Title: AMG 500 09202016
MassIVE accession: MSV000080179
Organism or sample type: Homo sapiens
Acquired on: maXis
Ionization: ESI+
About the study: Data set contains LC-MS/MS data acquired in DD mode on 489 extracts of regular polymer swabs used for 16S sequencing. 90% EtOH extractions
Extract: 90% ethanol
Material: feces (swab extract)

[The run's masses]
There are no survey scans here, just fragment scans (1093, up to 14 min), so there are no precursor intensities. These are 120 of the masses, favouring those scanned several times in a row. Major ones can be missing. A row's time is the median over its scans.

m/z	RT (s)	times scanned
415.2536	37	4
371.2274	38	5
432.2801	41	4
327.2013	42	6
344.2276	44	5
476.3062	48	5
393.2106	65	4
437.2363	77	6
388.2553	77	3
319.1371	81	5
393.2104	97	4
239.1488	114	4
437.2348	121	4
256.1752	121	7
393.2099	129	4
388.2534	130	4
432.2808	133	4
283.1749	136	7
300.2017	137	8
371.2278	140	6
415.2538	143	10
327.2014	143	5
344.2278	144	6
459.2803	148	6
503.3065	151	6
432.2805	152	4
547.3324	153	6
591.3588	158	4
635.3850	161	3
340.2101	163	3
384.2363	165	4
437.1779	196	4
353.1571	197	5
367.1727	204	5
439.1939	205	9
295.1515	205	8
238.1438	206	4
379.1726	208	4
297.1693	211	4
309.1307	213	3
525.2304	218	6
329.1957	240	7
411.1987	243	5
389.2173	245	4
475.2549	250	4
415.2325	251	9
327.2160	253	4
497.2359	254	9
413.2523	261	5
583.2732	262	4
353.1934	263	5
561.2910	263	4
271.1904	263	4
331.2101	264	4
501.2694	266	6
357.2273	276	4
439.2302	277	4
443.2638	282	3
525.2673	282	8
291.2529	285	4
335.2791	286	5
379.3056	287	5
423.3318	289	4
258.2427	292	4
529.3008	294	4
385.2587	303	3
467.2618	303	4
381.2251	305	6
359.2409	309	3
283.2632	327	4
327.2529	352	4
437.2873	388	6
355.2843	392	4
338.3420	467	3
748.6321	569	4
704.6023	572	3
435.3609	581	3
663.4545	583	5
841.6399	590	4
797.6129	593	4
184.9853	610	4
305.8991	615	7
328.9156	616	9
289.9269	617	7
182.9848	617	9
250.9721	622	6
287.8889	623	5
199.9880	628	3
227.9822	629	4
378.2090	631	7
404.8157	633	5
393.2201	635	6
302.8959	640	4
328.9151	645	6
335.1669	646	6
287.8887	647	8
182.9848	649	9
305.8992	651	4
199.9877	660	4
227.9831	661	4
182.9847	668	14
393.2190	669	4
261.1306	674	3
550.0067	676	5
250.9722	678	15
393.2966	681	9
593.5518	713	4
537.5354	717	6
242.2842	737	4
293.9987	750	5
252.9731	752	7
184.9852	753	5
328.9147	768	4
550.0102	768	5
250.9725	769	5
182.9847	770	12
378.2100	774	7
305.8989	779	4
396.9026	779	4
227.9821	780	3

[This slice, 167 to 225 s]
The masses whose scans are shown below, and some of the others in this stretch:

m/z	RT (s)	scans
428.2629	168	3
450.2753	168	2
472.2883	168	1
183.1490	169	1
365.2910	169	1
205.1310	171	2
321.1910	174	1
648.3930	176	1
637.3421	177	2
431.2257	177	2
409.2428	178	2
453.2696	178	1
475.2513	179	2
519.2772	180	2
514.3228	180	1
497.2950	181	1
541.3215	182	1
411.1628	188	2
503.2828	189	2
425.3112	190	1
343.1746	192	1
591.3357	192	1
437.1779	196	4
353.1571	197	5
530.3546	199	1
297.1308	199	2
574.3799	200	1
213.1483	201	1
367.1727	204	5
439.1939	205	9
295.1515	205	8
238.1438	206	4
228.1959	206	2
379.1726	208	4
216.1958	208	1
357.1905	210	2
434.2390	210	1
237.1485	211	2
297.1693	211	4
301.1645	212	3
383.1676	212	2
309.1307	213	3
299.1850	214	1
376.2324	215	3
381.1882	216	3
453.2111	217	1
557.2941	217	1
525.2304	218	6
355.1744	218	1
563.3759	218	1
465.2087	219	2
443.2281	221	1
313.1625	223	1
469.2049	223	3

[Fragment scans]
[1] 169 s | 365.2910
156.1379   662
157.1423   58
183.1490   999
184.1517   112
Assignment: Ion formula C20H37N4O2+; adduct and structure open.
Peak assignments: 156.1379 C9H18NO+; 183.1490 C10H19N2O+ (C10H18N2O lost)

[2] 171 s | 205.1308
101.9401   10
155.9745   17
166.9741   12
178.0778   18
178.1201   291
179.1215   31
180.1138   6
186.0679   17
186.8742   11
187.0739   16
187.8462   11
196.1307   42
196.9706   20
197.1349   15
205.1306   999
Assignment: Ion formula C10H18N2NaO+; adduct and structure open. A better scan would help confirm this.
Peak assignments: 178.1201 C9H17NNaO+ (HCN lost); 205.1306 C10H18N2NaO+ (precursor)

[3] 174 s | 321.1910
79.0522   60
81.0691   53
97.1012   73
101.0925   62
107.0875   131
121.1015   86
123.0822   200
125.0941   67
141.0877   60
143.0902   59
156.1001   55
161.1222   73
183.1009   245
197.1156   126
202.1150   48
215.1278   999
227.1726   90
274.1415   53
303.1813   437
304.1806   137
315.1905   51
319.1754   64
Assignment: Neutral losses: H2O to 303.1813. Ranked ion formulas (unconfirmed): C15H29O7+ 0.87. If right, neutral C15H28O7, [M+H]+. Assuming C15H29O7+: fragment formulas: 303.1813 C15H27O6+, 215.1278 C11H19O4+, 121.1015 C9H13+, 97.1012 C7H13+, 81.0691 C6H9+. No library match.

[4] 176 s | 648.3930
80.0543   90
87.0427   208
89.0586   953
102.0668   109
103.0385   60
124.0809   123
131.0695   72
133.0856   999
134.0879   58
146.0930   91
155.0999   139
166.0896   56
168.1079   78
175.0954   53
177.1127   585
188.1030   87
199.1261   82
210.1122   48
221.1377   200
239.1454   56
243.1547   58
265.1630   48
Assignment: Small ions: 103.0385 C4H7O3+, 89.0586 C4H9O2+. Possible markers: 89.0586 (polyethylene glycol unit). No confident formula. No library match.

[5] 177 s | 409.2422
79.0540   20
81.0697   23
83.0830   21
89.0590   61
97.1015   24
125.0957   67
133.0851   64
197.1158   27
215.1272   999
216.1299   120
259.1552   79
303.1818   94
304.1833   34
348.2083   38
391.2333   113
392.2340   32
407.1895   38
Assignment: Ion C19H37O9+, likely [M+H]+ of C19H36O9; structure open.
Peak assignments: 89.0590 C4H9O2+; 125.0957 C8H13O+; 133.0851 C6H13O3+; 215.1272 C11H19O4+ (C8H18O5 lost); 259.1552 C13H23O5+ (C6H14O4 lost); 303.1818 C15H27O6+ (C4H10O3 lost); 391.2333 C19H35O8+ (H2O lost)
Ranked candidates for C19H36O9 [M+H]+: 0.20 O=C(O)CCCCCCCC(=O)OCCOCCOCCOCCOCCO (in silico); 0.80 none of these

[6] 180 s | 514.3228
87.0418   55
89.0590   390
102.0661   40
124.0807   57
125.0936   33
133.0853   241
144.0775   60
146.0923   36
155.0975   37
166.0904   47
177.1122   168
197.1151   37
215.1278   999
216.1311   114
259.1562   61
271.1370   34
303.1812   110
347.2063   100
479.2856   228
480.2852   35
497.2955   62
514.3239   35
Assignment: Ion C23H48NO11+, likely [M+NH4]+ of C23H44O11; structure open.
Peak assignments: 89.0590 C4H9O2+; 133.0853 C6H13O3+; 177.1122 C8H17O4+; 215.1278 C11H19O4+; 479.2856 C23H43O10+ (H2O + NH3 lost); 497.2955 C23H45O11+ (NH3 lost); 514.3239 C23H48NO11+ (precursor)
Ranked candidates for C23H44O11 [M+NH4]+: 0.18 O=C(O)CCCCCCCC(=O)OCCOCCOCCOCCOCCOCCOCCO (in silico); 0.82 none of these

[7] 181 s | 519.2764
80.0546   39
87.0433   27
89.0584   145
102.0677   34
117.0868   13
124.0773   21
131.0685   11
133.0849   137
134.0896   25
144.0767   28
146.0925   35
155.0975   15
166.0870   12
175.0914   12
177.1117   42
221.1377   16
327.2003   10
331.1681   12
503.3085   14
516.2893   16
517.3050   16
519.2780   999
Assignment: Comes out with scan 6, and together they fit one molecule, C23H44O11, as [M+NH4]+ there and [M+Na]+ here. So this ion is probably C23H44NaO11+.

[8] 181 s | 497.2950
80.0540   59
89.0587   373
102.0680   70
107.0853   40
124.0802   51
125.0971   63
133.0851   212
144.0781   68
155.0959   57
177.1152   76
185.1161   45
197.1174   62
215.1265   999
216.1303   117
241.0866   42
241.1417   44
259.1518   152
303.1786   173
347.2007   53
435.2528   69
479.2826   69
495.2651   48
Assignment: Appears at about the same time as scan 6, and together they fit one molecule, C23H44O11, as [M+NH4]+ there and [M+H]+ here. So this ion is probably C23H45O11+.
Peak assignments: 89.0587 C4H9O2+; 133.0851 C6H13O3+; 185.1161 C10H17O3+; 197.1174 C11H17O3+; 215.1265 C11H19O4+; 241.0866 C15H13O3+; 241.1417 C13H21O4+; 303.1786 C15H27O6+ (C8H18O5 lost); 479.2826 C23H43O10+ (H2O lost)
Ranked candidates for C23H44O11 [M+H]+: 0.13 O=C(O)CCCCCCCC(=O)OCCOCCOCCOCCOCCOCCOCCO (in silico); 0.87 none of these

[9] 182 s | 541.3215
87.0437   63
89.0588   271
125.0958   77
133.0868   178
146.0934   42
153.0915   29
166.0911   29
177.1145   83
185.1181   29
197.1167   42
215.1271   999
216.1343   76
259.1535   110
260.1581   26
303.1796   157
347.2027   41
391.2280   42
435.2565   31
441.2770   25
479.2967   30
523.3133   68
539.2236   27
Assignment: Ion C25H49O12+, likely [M+H]+ of C25H48O12; structure open.
Peak assignments: 87.0437 C4H7O2+; 89.0588 C4H9O2+; 125.0958 C8H13O+; 197.1167 C11H17O3+; 215.1271 C11H19O4+; 259.1535 C13H23O5+; 303.1796 C15H27O6+; 523.3133 C25H47O11+ (H2O lost)
Ranked candidates for C25H48O12 [M+H]+: 0.19 O=C(O)CCCCCCCC(=O)OCCOCCOCCOCCOCCOCCOCCOCCO (in silico); 0.81 none of these

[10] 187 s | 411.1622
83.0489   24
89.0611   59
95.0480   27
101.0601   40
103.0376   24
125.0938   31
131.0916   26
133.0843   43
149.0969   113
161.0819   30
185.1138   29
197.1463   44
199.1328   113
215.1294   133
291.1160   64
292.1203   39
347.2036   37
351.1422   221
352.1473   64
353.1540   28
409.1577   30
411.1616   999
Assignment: Best ion formula, uncertain: C18H28NaO9+. A better scan would help confirm this.

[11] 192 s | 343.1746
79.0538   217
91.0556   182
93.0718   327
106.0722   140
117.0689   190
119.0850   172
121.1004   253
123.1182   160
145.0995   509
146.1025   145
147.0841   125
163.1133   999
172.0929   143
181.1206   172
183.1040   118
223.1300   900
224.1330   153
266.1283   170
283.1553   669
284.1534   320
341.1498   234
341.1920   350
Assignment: Ion C17H27O7+, likely [M+H]+ of C17H26O7; structure open. Some main peaks are unassigned, so the spectrum may be mixed.

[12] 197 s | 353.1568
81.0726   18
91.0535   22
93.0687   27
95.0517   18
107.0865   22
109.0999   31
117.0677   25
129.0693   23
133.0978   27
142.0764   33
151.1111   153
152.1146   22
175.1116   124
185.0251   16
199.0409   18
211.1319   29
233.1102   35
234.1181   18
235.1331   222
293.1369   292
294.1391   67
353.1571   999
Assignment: Ion C16H26NaO7+, likely [M+Na]+ of C16H26O7; structure open.
Peak assignments: 91.0535 C7H7+; 93.0687 C7H9+; 109.0999 C8H13+; 129.0693 C10H9+; 142.0764 C11H10+•; 151.1111 C10H15O+; 175.1116 C12H15O+; 211.1319 C12H19O3+ (C4H7NaO4 lost); 235.1331 C14H19O3+; 353.1571 C16H26NaO7+ (precursor)

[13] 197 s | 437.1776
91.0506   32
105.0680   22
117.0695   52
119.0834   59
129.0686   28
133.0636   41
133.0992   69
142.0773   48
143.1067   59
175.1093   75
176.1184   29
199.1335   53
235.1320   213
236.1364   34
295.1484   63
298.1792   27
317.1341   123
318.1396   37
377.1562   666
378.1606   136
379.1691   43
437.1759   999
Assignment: Ion C20H30NaO9+, likely [M+Na]+ of C20H30O9; structure open. Likely class: Carboxylic acids and derivatives.
Peak assignments: 117.0695 C9H9+; 133.0636 C9H9O+; 143.1067 C8H15O2+; 175.1093 C10H16NaO+; 199.1335 C11H19O3+; 235.1320 C14H19O3+; 317.1341 C16H22NaO5+ (C4H8O4 lost); 377.1562 C18H26NaO7+ (C2H4O2 lost); 437.1759 C20H30NaO9+ (precursor)
Ranked candidates for C20H30O9 [M+Na]+: 0.11 C=C(CCOC(C)=O)CC1CC(OC(C)=O)C(OC(C)=O)C(CCOC(C)=O)O1; 0.09 CC(=O)OC(C)CC(CC(CC1CC2CC(CC(=O)O2)O1)OC(C)=O)OC(C)=O (in silico); 0.05 CC(=O)OC(C)CC(CC(CC1CC(OC(C)=O)C=CO1)OC(C)=O)OC(C)=O (in silico); 0.04 C=CC(CC(COC(C)=O)OC(C)=O)OC(C=C)CC(COC(C)=O)OC(C)=O; 0.71 none of these

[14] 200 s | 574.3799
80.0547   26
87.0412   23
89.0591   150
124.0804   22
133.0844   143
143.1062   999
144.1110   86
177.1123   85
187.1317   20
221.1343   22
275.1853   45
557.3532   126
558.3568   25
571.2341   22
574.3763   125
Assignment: [M+NH4]+ of C26H52O12; best candidate, uncertain: CCCCCC(=O)OCCOCCOCCOCCOCCOCCOCCOCCOCCOCCO. Likely class: Fatty Acyls.
Peak assignments: 89.0591 C4H9O2+; 143.1062 C8H15O2+; 177.1123 C8H17O4+; 275.1853 C14H27O5+; 557.3532 C26H53O12+ (NH3 lost); 574.3763 C26H56NO12+ (precursor)
Ranked candidates for C26H52O12 [M+NH4]+: 0.70 CCCCCC(=O)OCCOCCOCCOCCOCCOCCOCCOCCOCCOCCO; 0.04 CCC(C)(C)C(=O)OCCOCCOCCOCCOCCOCCOCCOCCOCCOCCO; 0.26 none of these

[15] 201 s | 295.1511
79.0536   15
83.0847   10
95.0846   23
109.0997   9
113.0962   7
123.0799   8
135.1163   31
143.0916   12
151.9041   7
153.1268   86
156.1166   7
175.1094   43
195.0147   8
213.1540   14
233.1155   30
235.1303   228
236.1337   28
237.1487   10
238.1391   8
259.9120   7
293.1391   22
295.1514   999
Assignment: Ion C14H24NaO5+, likely [M+Na]+ of C14H24O5; structure open.
Peak assignments: 79.0536 C6H7+; 83.0847 C6H11+; 95.0846 C7H11+; 135.1163 C10H15+ (C4H9NaO5 lost); 153.1268 C10H17O+ (C4H7NaO4 lost); 175.1094 C10H16NaO+ (C4H8O4 lost); 235.1303 C12H20NaO3+ (C2H4O2 lost); 237.1487 C14H21O3+; 295.1514 C14H24NaO5+ (precursor)
Ranked candidates for C14H24O5 [M+Na]+: 0.32 CC(=O)OC1CC(C(C)(C)O)C(OC(C)=O)CC1C; 0.05 CC(=O)OCC(C)C1OCC(OC(C)=O)C(C)C1C; 0.05 CCC1(C(C)C)OC(OC(C)=O)C(OC(C)=O)C1C; 0.04 [(3R,4S)-2-acetyloxy-4,5,5-triethyloxolan-3-yl] acetate, CCC1C(OC(C)=O)C(OC(C)=O)OC1(CC)CC; 0.54 none of these

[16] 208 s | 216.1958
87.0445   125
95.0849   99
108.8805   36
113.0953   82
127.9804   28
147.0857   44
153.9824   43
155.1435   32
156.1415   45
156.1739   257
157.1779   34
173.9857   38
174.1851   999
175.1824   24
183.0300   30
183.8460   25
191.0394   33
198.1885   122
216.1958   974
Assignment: Ion C12H26NO2+, likely [M+H]+ of C12H25NO2; structure open. Likely class: Carboxylic acids and derivatives.
Peak assignments: 87.0445 C4H7O2+ (C8H19N lost); 95.0849 C7H11+; 113.0953 C7H13O+ (C5H13NO lost); 156.1739 C10H22N+ (C2H4O2 lost); 174.1851 C10H24NO+ (C2H2O lost); 216.1958 C12H26NO2+ (precursor)
Ranked candidates for C12H25NO2 [M+H]+: 0.20 CCCCCCCCN(CCO)C(C)=O (in silico); 0.80 none of these

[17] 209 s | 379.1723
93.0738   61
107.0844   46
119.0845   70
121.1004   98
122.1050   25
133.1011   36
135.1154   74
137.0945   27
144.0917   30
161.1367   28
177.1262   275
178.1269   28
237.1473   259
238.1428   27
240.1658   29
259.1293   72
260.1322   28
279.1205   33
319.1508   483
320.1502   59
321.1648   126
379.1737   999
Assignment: Ion C18H28NaO7+, likely [M+Na]+ of C18H28O7; structure open. Likely class: Carboxylic acids and derivatives.
Peak assignments: 107.0844 C8H11+; 119.0845 C9H11+; 121.1004 C9H13+; 133.1011 C10H13+; 137.0945 C7H14NaO+; 177.1262 C12H17O+; 259.1293 C14H20NaO3+ (C4H8O4 lost); 319.1508 C16H24NaO5+ (C2H4O2 lost); 321.1648 C16H26NaO5+ (C2H2O2 lost)

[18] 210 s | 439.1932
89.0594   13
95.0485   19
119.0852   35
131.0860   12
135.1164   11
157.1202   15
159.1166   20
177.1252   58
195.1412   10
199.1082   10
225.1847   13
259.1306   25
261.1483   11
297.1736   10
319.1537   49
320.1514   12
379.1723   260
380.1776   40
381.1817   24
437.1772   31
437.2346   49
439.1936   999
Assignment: Ion C20H32NaO9+, likely [M+Na]+ of C20H32O9; structure open. Likely class: Carboxylic acids and derivatives.
Peak assignments: 89.0594 C4H9O2+; 95.0485 C6H7O+; 119.0852 C9H11+; 131.0860 C10H11+; 135.1164 C10H15+; 159.1166 C12H15+; 177.1252 C10H18NaO+; 225.1847 C14H25O2+; 259.1306 C14H20NaO3+ (C6H12O6 lost); 261.1483 C16H21O3+; 319.1537 C18H23O5+; 379.1723 C18H28NaO7+ (C2H4O2 lost); 439.1936 C20H32NaO9+ (precursor)
Ranked candidates for C20H32O9 [M+Na]+: 0.08 CCCCC(OC(C)=O)C(OC(C)=O)C(OC(C)=O)C(CCCC=O)OC(C)=O; 0.07 CC(=O)OC(C)CC(CC(CC1CC(OC(C)=O)CCO1)OC(C)=O)OC(C)=O; 0.85 none of these

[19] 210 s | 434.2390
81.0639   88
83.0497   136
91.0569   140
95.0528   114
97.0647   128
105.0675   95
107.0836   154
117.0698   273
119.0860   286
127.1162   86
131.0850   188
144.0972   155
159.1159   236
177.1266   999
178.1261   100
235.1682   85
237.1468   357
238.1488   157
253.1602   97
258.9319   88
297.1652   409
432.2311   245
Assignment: Ion C20H36NO9+, likely [M+NH4]+ of C20H32O9; structure open.
Peak assignments: 83.0497 C5H7O+; 97.0647 C6H9O+; 117.0698 C9H9+; 119.0860 C9H11+; 131.0850 C10H11+; 159.1159 C12H15+; 177.1266 C12H17O+; 235.1682 C15H23O2+ (C5H13NO7 lost); 237.1468 C14H21O3+ (C6H15NO6 lost)

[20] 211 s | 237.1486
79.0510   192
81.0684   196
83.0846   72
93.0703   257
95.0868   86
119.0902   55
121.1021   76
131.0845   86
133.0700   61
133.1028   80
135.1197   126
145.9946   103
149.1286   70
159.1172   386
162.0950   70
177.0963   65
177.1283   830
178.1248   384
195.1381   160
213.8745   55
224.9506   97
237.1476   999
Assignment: Ion formula C14H21O3+; adduct and structure open.
Peak assignments: 83.0846 C6H11+ (C8H10O3 lost); 93.0703 C7H9+ (C7H12O3 lost); 131.0845 C10H11+ (C4H10O3 lost); 159.1172 C12H15+ (C2H6O3 lost); 177.1283 C12H17O+ (C2H4O2 lost); 195.1381 C12H19O2+ (C2H2O lost); 237.1476 C14H21O3+ (precursor)
Ranked candidates for C14H20O3 [M+H]+: 0.06 CC(=O)OC12CCCC(=O)C1C1CCCCC12; 0.06 COC(=O)C1C2CCCCC3(C)C1CC(=O)C23; 0.05 COC(=O)C12C(=O)CC3CC1CCC2C3(C)C; 0.83 none of these

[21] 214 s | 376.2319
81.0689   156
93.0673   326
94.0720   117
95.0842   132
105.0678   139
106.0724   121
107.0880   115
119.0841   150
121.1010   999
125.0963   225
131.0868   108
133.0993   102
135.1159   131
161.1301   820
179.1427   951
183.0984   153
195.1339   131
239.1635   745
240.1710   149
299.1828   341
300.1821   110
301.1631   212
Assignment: Ion C18H34NO7+, likely [M+NH4]+ of C18H30O7; structure open.
Peak assignments: 81.0689 C6H9+; 121.1010 C9H13+; 125.0963 C8H13O+; 135.1159 C10H15+; 179.1427 C12H19O+ (C6H15NO6 lost); 239.1635 C14H23O3+ (C4H11NO4 lost); 300.1821 C15H26NO5+ (C3H8O2 lost); 301.1631 C15H25O6+ (C3H9NO lost)

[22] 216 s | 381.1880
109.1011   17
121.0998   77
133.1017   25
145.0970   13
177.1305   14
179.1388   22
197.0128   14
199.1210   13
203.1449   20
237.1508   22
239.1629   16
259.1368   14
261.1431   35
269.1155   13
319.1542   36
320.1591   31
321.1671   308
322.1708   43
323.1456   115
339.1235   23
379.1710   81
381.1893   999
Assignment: Elutes with scan 21, and the two masses fit one molecule, C18H30O7, as [M+NH4]+ there and [M+Na]+ here. So this ion is probably C18H30NaO7+.
Peak assignments: 109.1011 C8H13+; 133.1017 C10H13+; 320.1591 C16H25NaO5+•; 321.1671 C16H26NaO5+ (C2H4O2 lost); 323.1456 C15H24NaO6+ (C3H6O lost); 381.1893 C18H30NaO7+ (precursor)
Ranked candidates for C18H30O7 [M+Na]+: 0.18 2-[6-(2,4-diacetyloxybutyl)-3-methyloxan-2-yl]ethyl acetate, CC(=O)OCCC(CC1CCC(C)C(CCOC(C)=O)O1)OC(C)=O; 0.82 none of these

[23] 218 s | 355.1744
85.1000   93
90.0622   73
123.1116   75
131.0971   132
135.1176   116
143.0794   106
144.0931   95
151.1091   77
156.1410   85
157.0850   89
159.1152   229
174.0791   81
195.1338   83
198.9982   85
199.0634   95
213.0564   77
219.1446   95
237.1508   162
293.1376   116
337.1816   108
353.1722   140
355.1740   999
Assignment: Small ions: 135.1176 C10H15+, 85.1000 C6H13+. No confident formula. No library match.

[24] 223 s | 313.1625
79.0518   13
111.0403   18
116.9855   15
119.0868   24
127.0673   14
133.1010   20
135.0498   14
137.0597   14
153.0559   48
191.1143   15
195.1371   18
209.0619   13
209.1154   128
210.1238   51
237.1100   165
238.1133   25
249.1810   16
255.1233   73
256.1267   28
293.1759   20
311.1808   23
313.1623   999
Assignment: Best ion formula, uncertain: C14H26NaO6+. A better scan would help confirm this.
Peak assignments: 133.1010 C10H13+; 137.0597 C8H9O2+; 195.1371 C12H19O2+; 209.1154 C10H18NaO3+ (C4H8O3 lost); 210.1238 C12H18O3+•; 237.1100 C11H18NaO4+ (C3H8O2 lost); 313.1623 C14H26NaO6+ (precursor)

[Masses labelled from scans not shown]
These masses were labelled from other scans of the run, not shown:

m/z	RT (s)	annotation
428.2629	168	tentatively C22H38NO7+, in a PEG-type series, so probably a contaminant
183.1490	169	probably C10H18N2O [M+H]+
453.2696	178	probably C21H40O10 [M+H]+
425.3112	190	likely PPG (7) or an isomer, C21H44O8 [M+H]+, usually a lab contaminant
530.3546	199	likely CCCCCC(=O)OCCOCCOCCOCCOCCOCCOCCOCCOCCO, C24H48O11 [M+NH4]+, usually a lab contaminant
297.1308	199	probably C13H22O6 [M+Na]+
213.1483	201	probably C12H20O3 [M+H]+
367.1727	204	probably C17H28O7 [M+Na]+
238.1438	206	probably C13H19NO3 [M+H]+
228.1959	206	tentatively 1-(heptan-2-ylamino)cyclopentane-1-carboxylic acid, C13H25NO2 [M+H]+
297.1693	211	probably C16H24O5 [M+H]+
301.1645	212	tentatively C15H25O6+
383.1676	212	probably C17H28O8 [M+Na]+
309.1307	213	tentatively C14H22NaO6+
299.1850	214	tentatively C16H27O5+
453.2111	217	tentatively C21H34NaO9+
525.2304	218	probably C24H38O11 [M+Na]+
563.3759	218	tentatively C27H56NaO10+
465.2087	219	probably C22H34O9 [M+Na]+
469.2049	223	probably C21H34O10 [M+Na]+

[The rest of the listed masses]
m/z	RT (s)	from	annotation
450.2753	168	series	probably a PEG-type polymer or detergent, one of a series 44.026 Da apart in neutral mass
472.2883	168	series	probably a PEG-type polymer or detergent, one of a series 44.026 Da apart in neutral mass
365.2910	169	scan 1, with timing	probably [2M+H]+ of the molecule that gives 183.1490 (C10H18N2O)
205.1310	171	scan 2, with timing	probably [M+Na]+ of the molecule that gives 183.1490 (C10H18N2O)
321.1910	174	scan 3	unknown
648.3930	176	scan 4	unknown
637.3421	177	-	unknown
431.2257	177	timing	probably [M+Na]+ of the molecule that gives 409.2428 (C19H36O9)
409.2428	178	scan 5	probably C19H36O9 [M+H]+
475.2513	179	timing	probably [M+Na]+ of the molecule that gives 453.2696 (C21H40O10)
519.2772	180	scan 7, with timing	probably [M+Na]+ of the molecule that gives 514.3228 (C23H44O11)
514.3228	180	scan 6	probably C23H44O11 [M+NH4]+
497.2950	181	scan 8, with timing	probably [M+H]+ of the molecule that gives 514.3228 (C23H44O11)
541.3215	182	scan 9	probably C25H48O12 [M+H]+
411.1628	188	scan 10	tentatively C18H28NaO9+
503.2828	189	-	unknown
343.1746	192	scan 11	probably C17H26O7 [M+H]+ (the spectrum may be mixed)
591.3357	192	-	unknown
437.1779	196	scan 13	probably C20H30O9 [M+Na]+
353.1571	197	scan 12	probably C16H26O7 [M+Na]+
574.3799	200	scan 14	tentatively CCCCCC(=O)OCCOCCOCCOCCOCCOCCOCCOCCOCCOCCO, C26H52O12 [M+NH4]+, usually a lab contaminant
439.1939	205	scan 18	probably C20H32O9 [M+Na]+
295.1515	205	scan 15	probably C14H24O5 [M+Na]+
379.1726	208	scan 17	probably C18H28O7 [M+Na]+
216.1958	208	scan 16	probably C12H25NO2 [M+H]+
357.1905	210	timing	probably [M+H]+ of the molecule that gives 379.1726 (C18H28O7)
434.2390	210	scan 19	probably C20H32O9 [M+NH4]+
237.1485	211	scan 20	C14H21O3+
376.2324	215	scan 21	probably C18H30O7 [M+NH4]+
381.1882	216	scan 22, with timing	probably [M+Na]+ of the molecule that gives 376.2324 (C18H30O7)
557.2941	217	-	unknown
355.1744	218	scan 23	unknown
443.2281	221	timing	probably [M+H]+ of the molecule that gives 465.2087 (C22H34O9)
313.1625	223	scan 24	tentatively C14H26NaO6+

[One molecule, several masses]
- At 169 s, 3 masses probably come from one molecule, C10H18N2O: 183.1490 [M+H]+, 205.1310 [M+Na]+ and 365.2910 [2M+H]+.
- At 178 s, 2 masses probably come from one molecule, C19H36O9: 409.2428 [M+H]+ and 431.2257 [M+Na]+.
- At 178 s, 2 masses probably come from one molecule, C21H40O10: 453.2696 [M+H]+ and 475.2513 [M+Na]+.
- At 180 s, 3 masses probably come from one molecule, C23H44O11: 514.3228 [M+NH4]+, 497.2950 [M+H]+ and 519.2772 [M+Na]+.
- At 208 s, 2 masses probably come from one molecule, C18H28O7: 379.1726 [M+Na]+ and 357.1905 [M+H]+.
- At 215 s, 2 masses probably come from one molecule, C18H30O7: 376.2324 [M+NH4]+ and 381.1882 [M+Na]+.
- At 219 s, 2 masses probably come from one molecule, C22H34O9: 465.2087 [M+Na]+ and 443.2281 [M+H]+.